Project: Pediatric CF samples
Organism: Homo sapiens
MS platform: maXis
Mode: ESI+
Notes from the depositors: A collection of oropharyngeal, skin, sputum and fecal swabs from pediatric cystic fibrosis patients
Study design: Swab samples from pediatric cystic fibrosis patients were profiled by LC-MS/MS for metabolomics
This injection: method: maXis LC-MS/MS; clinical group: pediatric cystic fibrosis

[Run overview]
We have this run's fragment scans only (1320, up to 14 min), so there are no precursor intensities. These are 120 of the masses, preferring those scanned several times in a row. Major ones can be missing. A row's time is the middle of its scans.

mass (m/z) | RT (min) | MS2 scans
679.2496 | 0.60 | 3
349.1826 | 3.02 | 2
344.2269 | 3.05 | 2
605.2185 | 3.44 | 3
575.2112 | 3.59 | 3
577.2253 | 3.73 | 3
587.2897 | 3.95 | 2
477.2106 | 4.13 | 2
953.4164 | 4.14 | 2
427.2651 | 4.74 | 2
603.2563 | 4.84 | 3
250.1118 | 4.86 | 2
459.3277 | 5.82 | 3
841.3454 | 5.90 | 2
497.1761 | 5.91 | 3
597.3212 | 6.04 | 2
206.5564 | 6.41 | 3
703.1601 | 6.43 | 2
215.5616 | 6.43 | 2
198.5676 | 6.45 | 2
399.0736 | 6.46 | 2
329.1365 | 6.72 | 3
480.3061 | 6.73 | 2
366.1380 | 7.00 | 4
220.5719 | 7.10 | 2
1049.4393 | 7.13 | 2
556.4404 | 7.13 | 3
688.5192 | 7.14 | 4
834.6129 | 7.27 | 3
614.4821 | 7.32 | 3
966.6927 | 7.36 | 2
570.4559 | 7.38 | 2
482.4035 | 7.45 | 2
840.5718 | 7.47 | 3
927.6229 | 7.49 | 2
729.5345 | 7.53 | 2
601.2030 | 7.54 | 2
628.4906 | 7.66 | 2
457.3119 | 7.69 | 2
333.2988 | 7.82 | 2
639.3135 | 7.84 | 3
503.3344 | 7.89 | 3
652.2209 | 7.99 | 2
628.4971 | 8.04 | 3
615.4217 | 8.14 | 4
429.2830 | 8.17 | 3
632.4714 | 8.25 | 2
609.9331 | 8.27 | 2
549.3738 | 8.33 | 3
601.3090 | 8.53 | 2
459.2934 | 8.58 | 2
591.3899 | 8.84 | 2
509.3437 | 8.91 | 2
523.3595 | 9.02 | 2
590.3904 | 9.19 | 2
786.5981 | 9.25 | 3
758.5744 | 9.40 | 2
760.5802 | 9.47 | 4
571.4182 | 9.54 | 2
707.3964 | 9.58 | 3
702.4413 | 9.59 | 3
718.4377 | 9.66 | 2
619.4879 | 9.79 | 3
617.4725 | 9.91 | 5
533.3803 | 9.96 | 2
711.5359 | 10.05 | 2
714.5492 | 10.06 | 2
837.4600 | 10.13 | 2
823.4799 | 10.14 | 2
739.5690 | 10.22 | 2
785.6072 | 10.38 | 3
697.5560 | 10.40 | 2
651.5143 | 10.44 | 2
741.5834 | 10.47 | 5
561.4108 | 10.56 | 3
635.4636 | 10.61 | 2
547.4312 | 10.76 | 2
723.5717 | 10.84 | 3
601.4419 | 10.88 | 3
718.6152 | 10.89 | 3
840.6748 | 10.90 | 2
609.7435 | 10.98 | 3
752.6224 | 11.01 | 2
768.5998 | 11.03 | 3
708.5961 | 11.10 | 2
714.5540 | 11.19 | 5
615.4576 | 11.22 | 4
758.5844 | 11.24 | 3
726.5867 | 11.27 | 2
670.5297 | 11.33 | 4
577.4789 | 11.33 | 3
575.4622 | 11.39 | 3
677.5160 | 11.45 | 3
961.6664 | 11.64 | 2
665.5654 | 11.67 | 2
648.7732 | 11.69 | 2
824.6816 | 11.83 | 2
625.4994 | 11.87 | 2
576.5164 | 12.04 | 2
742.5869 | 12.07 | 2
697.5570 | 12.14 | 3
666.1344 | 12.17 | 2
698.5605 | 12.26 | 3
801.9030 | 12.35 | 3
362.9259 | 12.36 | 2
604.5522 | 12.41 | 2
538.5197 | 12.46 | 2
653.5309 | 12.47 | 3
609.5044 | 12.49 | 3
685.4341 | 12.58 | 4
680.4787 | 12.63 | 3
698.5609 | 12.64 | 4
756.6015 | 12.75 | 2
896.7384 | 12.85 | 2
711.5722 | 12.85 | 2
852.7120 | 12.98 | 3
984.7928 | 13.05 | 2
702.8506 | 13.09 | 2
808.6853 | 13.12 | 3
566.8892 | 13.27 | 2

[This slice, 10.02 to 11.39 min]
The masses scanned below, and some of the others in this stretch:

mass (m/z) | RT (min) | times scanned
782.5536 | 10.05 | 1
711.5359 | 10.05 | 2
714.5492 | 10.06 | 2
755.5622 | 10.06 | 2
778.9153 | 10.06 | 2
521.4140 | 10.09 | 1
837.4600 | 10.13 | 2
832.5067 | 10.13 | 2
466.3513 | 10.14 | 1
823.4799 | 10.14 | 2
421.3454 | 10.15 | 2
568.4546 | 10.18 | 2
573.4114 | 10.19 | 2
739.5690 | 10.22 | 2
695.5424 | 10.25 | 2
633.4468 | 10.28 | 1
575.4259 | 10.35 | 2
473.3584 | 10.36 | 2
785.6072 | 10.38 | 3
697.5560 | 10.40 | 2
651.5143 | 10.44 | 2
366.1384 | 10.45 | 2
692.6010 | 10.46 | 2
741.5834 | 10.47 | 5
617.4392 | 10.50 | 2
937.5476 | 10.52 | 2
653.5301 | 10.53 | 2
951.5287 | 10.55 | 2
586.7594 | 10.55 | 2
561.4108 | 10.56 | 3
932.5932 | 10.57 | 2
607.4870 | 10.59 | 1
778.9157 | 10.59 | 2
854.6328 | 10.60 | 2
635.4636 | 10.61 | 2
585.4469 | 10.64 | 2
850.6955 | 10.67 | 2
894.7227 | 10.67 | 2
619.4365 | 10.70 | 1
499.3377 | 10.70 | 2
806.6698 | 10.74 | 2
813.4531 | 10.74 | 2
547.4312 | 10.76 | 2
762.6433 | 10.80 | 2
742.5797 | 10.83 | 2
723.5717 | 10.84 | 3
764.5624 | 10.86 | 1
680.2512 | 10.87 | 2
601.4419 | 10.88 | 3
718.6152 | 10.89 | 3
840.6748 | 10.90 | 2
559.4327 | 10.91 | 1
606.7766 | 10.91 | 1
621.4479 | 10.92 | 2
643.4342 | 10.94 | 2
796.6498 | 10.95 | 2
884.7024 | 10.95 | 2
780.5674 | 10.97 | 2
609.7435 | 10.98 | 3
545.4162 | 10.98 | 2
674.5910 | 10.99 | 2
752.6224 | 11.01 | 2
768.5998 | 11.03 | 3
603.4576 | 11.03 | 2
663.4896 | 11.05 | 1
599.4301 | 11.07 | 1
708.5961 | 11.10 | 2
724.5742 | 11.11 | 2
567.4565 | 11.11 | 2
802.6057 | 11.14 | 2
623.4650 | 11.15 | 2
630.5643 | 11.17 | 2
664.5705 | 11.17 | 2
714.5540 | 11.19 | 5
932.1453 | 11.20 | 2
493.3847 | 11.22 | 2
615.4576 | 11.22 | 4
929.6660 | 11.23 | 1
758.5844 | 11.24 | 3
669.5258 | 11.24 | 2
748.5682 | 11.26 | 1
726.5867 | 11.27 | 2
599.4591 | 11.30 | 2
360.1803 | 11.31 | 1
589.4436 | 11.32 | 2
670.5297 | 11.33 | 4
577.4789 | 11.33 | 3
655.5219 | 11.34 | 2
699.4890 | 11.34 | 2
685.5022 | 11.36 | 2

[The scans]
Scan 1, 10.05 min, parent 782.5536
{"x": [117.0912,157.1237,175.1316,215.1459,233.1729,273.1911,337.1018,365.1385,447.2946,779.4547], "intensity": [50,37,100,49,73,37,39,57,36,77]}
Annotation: Small ions: 117.0912 C6H13O2+.

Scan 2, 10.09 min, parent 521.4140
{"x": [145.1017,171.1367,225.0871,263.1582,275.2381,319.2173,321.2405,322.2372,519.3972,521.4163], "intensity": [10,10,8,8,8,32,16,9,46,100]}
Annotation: No annotation.

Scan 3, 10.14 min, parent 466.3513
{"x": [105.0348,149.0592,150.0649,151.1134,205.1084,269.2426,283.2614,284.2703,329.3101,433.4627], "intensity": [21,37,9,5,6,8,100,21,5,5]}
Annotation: C27H48NO5+; most likely C27H44O5 as [M+NH4]+. No structure assigned. Estimated probability 0.94.
Possible structures for C27H44O5 [M+NH4]+ (probability):
- 2-(2-hexadecanoyloxyethoxy)ethyl benzoate, CCCCCCCCCCCCCCCC(=O)OCCOCCOC(=O)c1ccccc1, p=0.52
- other, p=0.48
Assigned peaks:
- 149.0592 = C9H9O2+
- 283.2614 = C18H35O2+

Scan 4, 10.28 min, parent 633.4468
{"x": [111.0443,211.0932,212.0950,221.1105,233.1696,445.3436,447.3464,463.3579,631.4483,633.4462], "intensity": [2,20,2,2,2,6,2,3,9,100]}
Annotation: Ion formula C39H62NaO5+; adduct and structure open. This ion alone may not settle the call. Estimated probability 0.93.
Assigned peaks:
- 111.0443 = C6H7O2+
- 211.0932 = C9H16NaO4+
- 463.3579 = C32H47O2+
- 633.4462 = precursor

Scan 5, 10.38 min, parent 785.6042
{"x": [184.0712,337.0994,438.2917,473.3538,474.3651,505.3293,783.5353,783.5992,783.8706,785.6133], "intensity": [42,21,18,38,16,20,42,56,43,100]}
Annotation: No annotation.

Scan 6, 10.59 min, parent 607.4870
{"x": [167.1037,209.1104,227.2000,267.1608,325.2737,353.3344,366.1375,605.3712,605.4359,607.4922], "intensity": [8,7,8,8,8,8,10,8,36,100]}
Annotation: No confident match or formula.

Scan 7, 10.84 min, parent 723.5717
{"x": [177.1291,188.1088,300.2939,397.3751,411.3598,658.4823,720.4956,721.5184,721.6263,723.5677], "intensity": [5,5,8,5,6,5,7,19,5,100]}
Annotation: Unknown.

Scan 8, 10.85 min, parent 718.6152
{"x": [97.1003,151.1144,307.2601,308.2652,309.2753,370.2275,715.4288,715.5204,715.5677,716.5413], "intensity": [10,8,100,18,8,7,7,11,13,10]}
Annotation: Small ions: 97.1003 C7H13+.

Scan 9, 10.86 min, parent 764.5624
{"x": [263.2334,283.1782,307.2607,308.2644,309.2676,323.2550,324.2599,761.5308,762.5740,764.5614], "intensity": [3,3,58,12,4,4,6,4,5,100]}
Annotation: [M+Na]+ of HexCer 36:2;O3, C42H79NO9. This ion alone may not settle the call. Estimated probability 0.92.
Assigned peaks:
- 263.2334 = C16H32NaO+
- 323.2550 = C18H36NaO3+
- 764.5614 = precursor

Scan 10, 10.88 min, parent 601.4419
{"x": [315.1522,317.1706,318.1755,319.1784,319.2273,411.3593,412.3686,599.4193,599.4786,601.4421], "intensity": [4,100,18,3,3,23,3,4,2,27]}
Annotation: Tentative composition C37H61O6+. A better scan would help confirm this. Much of the strong signal is not assigned to this ion.

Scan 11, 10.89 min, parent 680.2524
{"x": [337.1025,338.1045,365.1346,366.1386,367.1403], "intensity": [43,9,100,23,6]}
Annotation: Formula candidates: C30H43NNaO15+ 0.17.

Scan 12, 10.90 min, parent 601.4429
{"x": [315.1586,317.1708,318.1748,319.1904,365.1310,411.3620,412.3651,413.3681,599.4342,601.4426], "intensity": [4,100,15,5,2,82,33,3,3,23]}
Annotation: Tentative composition C37H61O6+. A better scan would help confirm this. Much of the strong signal is not assigned to this ion.

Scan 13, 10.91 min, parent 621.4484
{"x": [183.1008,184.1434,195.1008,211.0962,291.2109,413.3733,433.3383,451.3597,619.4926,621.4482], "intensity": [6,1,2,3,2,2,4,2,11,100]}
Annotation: Tentative composition C38H62NaO5+. This ion alone may not settle the call.

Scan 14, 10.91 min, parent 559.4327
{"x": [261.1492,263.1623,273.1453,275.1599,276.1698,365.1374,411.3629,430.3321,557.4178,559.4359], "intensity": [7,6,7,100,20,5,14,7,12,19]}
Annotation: Tentative composition C33H60NaO5+. A better scan would help confirm this. Estimated probability 0.75.
Assigned peaks:
- 273.1453 = C15H22NaO3+
- 275.1599 = C15H24NaO3+
- 559.4359 = precursor

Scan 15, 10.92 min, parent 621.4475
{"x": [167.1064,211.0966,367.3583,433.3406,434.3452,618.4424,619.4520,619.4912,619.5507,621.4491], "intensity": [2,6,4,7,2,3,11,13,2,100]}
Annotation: Tentative composition C38H62NaO5+. This ion alone may not settle the call.

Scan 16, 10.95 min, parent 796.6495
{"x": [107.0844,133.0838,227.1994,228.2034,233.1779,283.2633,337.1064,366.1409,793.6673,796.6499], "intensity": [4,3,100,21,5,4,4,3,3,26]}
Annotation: Tentatively CCCCCCCCCCCCCOCCOCCOCCOCCOCCOCCOCCOCCOCCOC(=O)CCCCCCCCCCC or a related isomer (C43H86O11, [M+NH4]+). Estimated probability 0.67.
Assigned peaks:
- 107.0844 = C8H11+
- 227.1994 = C14H27O2+
- 796.6499 = precursor

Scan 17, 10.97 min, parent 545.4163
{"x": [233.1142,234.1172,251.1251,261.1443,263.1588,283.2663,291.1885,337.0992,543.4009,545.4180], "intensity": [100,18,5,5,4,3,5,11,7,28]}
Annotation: C32H58NaO5+; most likely C32H58O5 as [M+Na]+. No structure assigned. A better scan would help confirm this. Estimated probability 0.75.
Assigned peaks:
- 233.1142 = C12H18NaO3+
- 251.1251 = C12H20NaO4+
- 261.1443 = C14H22NaO3+
- 545.4180 = precursor

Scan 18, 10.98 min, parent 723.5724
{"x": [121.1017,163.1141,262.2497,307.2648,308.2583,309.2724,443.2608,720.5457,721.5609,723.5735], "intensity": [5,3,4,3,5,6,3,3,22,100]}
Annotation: No annotation.

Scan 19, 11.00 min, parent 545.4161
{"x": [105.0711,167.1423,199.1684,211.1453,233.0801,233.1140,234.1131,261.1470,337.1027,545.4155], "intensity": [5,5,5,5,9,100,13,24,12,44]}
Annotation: C32H58NaO5+; most likely C32H58O5 as [M+Na]+. No structure assigned. A better scan would help confirm this. Estimated probability 0.78.
Assigned peaks:
- 167.1423 = C11H19O+
- 199.1684 = C12H23O2+
- 233.1140 = C12H18NaO3+
- 261.1470 = C16H21O3+

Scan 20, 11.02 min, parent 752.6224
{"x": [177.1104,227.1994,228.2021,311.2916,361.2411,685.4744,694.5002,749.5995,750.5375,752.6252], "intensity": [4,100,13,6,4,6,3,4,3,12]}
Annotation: Tentative composition C41H86NO10+. Estimated probability 0.57.
Assigned peaks:
- 227.1994 = C14H27O2+
- 752.6252 = precursor

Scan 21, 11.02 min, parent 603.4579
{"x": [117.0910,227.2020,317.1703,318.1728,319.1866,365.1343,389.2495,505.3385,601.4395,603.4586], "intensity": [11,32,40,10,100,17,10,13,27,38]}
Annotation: Tentative composition C35H64NaO6+. Estimated probability 0.60.
Possible structures for C35H64O6 [M+Na]+ (probability):
- Giganin, CCCCCCCCCCCCCCC(O)C(O)CCC=CCCC(O)CCCCCC(O)CC1=CC(C)OC1=O, p=0.10
- Murisolin, CCCCCCCCCCCCC(O)C1CCC(C(O)CCCCCCCCCCC(O)CC2=CC(C)OC2=O)O1, p=0.05
- CCCCCCCCCCCCCCC(O)C1CC(O)C(CCCCCCCCCC(O)CC2=CC(C)OC2=O)O1, p=0.04
- Corossoline, CCCCCCCCCCCCC(O)C1CCC(C(O)CCCCC(O)CCCCCCCC2=CC(C)OC2=O)O1, p=0.04
- Longifolicin, CCCCCCCCCCCCCCC(O)C1CCC(C(O)CCC(O)CCCCCCCC2=CC(C)OC2=O)O1, p=0.03
- other, p=0.74
Assigned peaks:
- 117.0910 = C6H13O2+
- 317.1703 = C17H26NaO4+
- 319.1866 = C17H28NaO4+
- 603.4586 = precursor

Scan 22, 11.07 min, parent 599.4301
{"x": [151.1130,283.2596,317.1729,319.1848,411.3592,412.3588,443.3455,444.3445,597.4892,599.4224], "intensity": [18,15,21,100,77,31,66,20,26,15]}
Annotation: Not annotated.

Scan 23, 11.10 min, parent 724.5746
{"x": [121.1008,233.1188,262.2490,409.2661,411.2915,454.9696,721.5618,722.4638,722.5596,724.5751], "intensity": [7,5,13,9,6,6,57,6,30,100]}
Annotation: Small ions: 121.1008 C9H13+.

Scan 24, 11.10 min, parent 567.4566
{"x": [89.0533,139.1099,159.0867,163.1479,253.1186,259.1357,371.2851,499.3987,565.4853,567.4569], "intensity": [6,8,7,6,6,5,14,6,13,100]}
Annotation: Small ions: 163.1479 C12H19+.

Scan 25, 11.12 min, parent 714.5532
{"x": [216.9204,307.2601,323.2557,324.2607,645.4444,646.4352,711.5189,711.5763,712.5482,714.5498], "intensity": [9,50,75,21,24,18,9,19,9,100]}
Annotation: Unknown.

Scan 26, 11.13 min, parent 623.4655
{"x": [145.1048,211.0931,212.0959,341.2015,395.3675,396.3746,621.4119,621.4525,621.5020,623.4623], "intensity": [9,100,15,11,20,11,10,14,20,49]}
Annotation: Tentative composition C38H64NaO5+.
Assigned peaks:
- 211.0931 = C9H16NaO4+
- 395.3675 = C29H47+
- 396.3746 = C29H48+•
- 623.4623 = precursor

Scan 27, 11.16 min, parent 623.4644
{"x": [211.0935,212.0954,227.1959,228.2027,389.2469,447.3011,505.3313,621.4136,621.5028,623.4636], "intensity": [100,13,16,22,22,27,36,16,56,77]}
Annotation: Tentative composition C38H64NaO5+. This ion alone may not settle the call. Much of the strong signal is not assigned to this ion.

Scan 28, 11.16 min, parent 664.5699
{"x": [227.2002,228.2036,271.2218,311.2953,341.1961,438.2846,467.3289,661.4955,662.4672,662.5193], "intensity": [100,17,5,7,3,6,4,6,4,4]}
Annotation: Formula candidates: C37H78NO8+ 0.14.

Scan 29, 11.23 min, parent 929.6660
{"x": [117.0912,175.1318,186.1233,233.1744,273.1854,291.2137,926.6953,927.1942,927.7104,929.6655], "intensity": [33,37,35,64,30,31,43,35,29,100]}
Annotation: Small ions: 117.0912 C6H13O2+.

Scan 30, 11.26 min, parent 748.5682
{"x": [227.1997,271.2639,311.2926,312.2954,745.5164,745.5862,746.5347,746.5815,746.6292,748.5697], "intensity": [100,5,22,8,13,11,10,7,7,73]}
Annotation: Probably HexCer 36:2;O2, C42H79NO8, as [M+Na]+. This ion alone may not settle the call. Estimated probability 0.76.
Assigned peaks:
- 227.1997 = C14H27O2+
- 311.2926 = C20H39O2+
- 748.5697 = precursor

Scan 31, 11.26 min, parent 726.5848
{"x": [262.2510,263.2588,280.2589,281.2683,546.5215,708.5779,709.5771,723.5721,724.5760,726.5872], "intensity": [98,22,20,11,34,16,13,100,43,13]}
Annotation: Comes out with scan 30, and together they fit one molecule, C42H79NO8, as [M+Na]+ there and [M+H]+ here. The ion is then C42H80NO8+.

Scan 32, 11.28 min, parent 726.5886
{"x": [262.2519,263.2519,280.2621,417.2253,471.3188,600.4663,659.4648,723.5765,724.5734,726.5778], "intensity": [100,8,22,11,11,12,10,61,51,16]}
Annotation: Elutes with scan 30, and the two masses fit one molecule, C42H79NO8, as [M+Na]+ there and [M+H]+ here. So this ion is probably C42H80NO8+.

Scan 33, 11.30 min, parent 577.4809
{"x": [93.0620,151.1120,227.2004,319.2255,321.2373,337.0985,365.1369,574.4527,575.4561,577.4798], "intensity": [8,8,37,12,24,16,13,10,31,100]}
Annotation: Tentative composition C36H65O5+.

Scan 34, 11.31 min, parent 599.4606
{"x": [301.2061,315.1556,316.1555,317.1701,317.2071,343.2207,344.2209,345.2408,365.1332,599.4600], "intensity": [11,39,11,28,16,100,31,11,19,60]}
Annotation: Tentative composition C36H64NaO5+. This ion alone may not settle the call. Much of the strong signal is not assigned to this ion.

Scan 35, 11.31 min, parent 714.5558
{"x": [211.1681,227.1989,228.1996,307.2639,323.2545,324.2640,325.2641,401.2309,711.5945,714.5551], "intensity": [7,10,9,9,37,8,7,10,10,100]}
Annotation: No annotation.

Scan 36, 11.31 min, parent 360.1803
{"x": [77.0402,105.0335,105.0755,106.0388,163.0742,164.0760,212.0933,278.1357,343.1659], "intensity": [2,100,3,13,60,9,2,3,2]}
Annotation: [M+NH4]+ of C20H22O5; probably Di(propylene glycol) dibenzoate, CC(COCC(C)OC(=O)c1ccccc1)OC(=O)c1ccccc1 or a near isomer. Estimated probability 0.82.
Possible structures for C20H22O5 [M+NH4]+ (probability):
- Di(propylene glycol) dibenzoate, CC(COCC(C)OC(=O)c1ccccc1)OC(=O)c1ccccc1, p=0.31
- 2-(2-benzoyloxypropoxy)propyl benzoate, CC(COC(=O)c1ccccc1)OCC(C)OC(=O)c1ccccc1, p=0.14
- 2-(1-benzoyloxypropan-2-yloxy)propyl benzoate, CC(COC(=O)c1ccccc1)OC(C)COC(=O)c1ccccc1, p=0.06
- 3-(3-benzoyloxypropoxy)propyl benzoate, O=C(OCCCOCCCOC(=O)c1ccccc1)c1ccccc1, p=0.04
- other, p=0.45
Assigned peaks:
- 105.0335 = C7H5O+
- 163.0742 = C10H11O2+

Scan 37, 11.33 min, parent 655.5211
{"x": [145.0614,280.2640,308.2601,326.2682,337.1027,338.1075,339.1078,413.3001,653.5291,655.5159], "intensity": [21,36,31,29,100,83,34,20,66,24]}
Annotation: No confident match or formula.

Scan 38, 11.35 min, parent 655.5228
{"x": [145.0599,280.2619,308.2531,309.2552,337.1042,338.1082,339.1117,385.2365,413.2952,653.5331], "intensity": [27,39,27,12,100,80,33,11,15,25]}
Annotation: Tentative composition C37H71N2O7+.

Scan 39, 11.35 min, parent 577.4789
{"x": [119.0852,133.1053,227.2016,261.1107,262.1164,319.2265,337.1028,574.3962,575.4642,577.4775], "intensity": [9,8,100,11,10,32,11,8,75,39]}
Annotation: Tentative composition C36H65O5+. A better scan would help confirm this.

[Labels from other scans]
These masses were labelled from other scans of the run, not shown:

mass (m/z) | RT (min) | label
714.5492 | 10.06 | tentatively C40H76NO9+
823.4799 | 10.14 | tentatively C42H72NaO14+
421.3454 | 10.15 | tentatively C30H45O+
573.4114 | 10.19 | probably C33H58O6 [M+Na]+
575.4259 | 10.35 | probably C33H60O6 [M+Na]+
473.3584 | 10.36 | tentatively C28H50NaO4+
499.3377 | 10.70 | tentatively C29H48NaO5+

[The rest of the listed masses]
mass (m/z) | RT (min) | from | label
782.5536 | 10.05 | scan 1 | unlabelled
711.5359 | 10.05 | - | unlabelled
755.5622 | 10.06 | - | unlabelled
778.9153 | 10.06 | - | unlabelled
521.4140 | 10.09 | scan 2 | unlabelled
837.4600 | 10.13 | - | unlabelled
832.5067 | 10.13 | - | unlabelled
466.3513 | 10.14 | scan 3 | probably C27H44O5 [M+NH4]+
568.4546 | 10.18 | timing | probably [M+NH4]+ of the molecule that gives 573.4114 (C33H58O6)
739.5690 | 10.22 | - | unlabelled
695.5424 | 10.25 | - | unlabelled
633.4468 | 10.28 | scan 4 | probably C39H62NaO5+
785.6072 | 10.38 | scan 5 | unlabelled
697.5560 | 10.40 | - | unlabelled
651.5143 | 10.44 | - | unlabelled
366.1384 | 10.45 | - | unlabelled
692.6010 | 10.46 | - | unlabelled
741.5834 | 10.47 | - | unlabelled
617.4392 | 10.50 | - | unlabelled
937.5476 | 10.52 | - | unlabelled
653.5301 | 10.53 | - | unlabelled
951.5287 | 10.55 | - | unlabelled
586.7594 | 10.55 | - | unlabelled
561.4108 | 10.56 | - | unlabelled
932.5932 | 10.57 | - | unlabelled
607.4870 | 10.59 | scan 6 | unlabelled
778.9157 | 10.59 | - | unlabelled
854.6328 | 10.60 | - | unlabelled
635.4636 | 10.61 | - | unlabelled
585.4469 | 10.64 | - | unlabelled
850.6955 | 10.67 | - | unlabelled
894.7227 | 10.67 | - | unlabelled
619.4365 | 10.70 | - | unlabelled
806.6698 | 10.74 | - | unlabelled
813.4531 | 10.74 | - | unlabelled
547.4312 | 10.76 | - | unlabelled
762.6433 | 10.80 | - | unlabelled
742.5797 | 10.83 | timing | probably [M+H]+ of the molecule that gives 764.5624 (likely HexCer 36:2;O3)
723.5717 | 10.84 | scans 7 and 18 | unlabelled
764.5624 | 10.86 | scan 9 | likely HexCer 36:2;O3, C42H79NO9 [M+Na]+
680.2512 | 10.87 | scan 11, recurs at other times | unlabelled (perhaps background, or a peak's tail)
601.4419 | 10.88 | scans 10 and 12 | tentatively C37H61O6+ (the spectrum may be mixed)
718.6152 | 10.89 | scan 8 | unlabelled
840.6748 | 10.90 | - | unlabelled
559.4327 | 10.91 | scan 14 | tentatively C33H60NaO5+
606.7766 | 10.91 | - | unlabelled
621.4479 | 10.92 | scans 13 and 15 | tentatively C38H62NaO5+
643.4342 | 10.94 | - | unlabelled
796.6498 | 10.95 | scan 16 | tentatively CCCCCCCCCCCCCOCCOCCOCCOCCOCCOCCOCCOCCOCCOC(=O)CCCCCCCCCCC or an isomer, C43H86O11 [M+NH4]+, usually a lab contaminant
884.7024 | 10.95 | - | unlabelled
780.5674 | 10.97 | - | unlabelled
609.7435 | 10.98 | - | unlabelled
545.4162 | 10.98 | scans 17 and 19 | probably C32H58O5 [M+Na]+
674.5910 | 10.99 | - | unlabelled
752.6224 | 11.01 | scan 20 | tentatively C41H86NO10+
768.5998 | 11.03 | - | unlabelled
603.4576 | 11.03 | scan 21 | tentatively C35H64NaO6+
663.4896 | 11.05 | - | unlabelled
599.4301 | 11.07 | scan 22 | unlabelled
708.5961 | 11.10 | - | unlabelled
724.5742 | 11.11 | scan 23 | unlabelled
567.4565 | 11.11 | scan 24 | unlabelled
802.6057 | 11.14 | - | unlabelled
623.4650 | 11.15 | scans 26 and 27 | tentatively C38H64NaO5+
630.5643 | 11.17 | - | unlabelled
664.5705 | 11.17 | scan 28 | unlabelled
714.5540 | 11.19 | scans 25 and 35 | unlabelled
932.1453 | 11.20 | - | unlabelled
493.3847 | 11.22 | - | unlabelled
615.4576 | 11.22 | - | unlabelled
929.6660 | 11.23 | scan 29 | unlabelled
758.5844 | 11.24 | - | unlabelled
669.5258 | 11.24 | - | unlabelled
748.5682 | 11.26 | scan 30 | likely HexCer 36:2;O2, C42H79NO8 [M+Na]+
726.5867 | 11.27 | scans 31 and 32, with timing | probably [M+H]+ of the molecule that gives 748.5682 (likely HexCer 36:2;O2)
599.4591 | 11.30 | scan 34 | tentatively C36H64NaO5+ (the spectrum may be mixed)
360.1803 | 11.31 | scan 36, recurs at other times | likely Di(propylene glycol) dibenzoate or an isomer, C20H22O5 [M+NH4]+, usually a lab contaminant (perhaps background, or a peak's tail)
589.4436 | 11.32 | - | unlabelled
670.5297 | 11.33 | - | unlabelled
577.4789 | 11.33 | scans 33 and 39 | tentatively C36H65O5+
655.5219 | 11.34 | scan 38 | tentatively C37H71N2O7+
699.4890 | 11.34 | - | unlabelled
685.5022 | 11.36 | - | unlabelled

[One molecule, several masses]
- At 10.19 min, 2 masses probably come from one molecule, C33H58O6: 573.4114 [M+Na]+ and 568.4546 [M+NH4]+.
- At 10.86 min, 2 masses probably come from one molecule, likely HexCer 36:2;O3 (C42H79NO9): 764.5624 [M+Na]+ and 742.5797 [M+H]+.
- At 11.26 min, 2 masses probably come from one molecule, likely HexCer 36:2;O2 (C42H79NO8): 748.5682 [M+Na]+ and 726.5867 [M+H]+.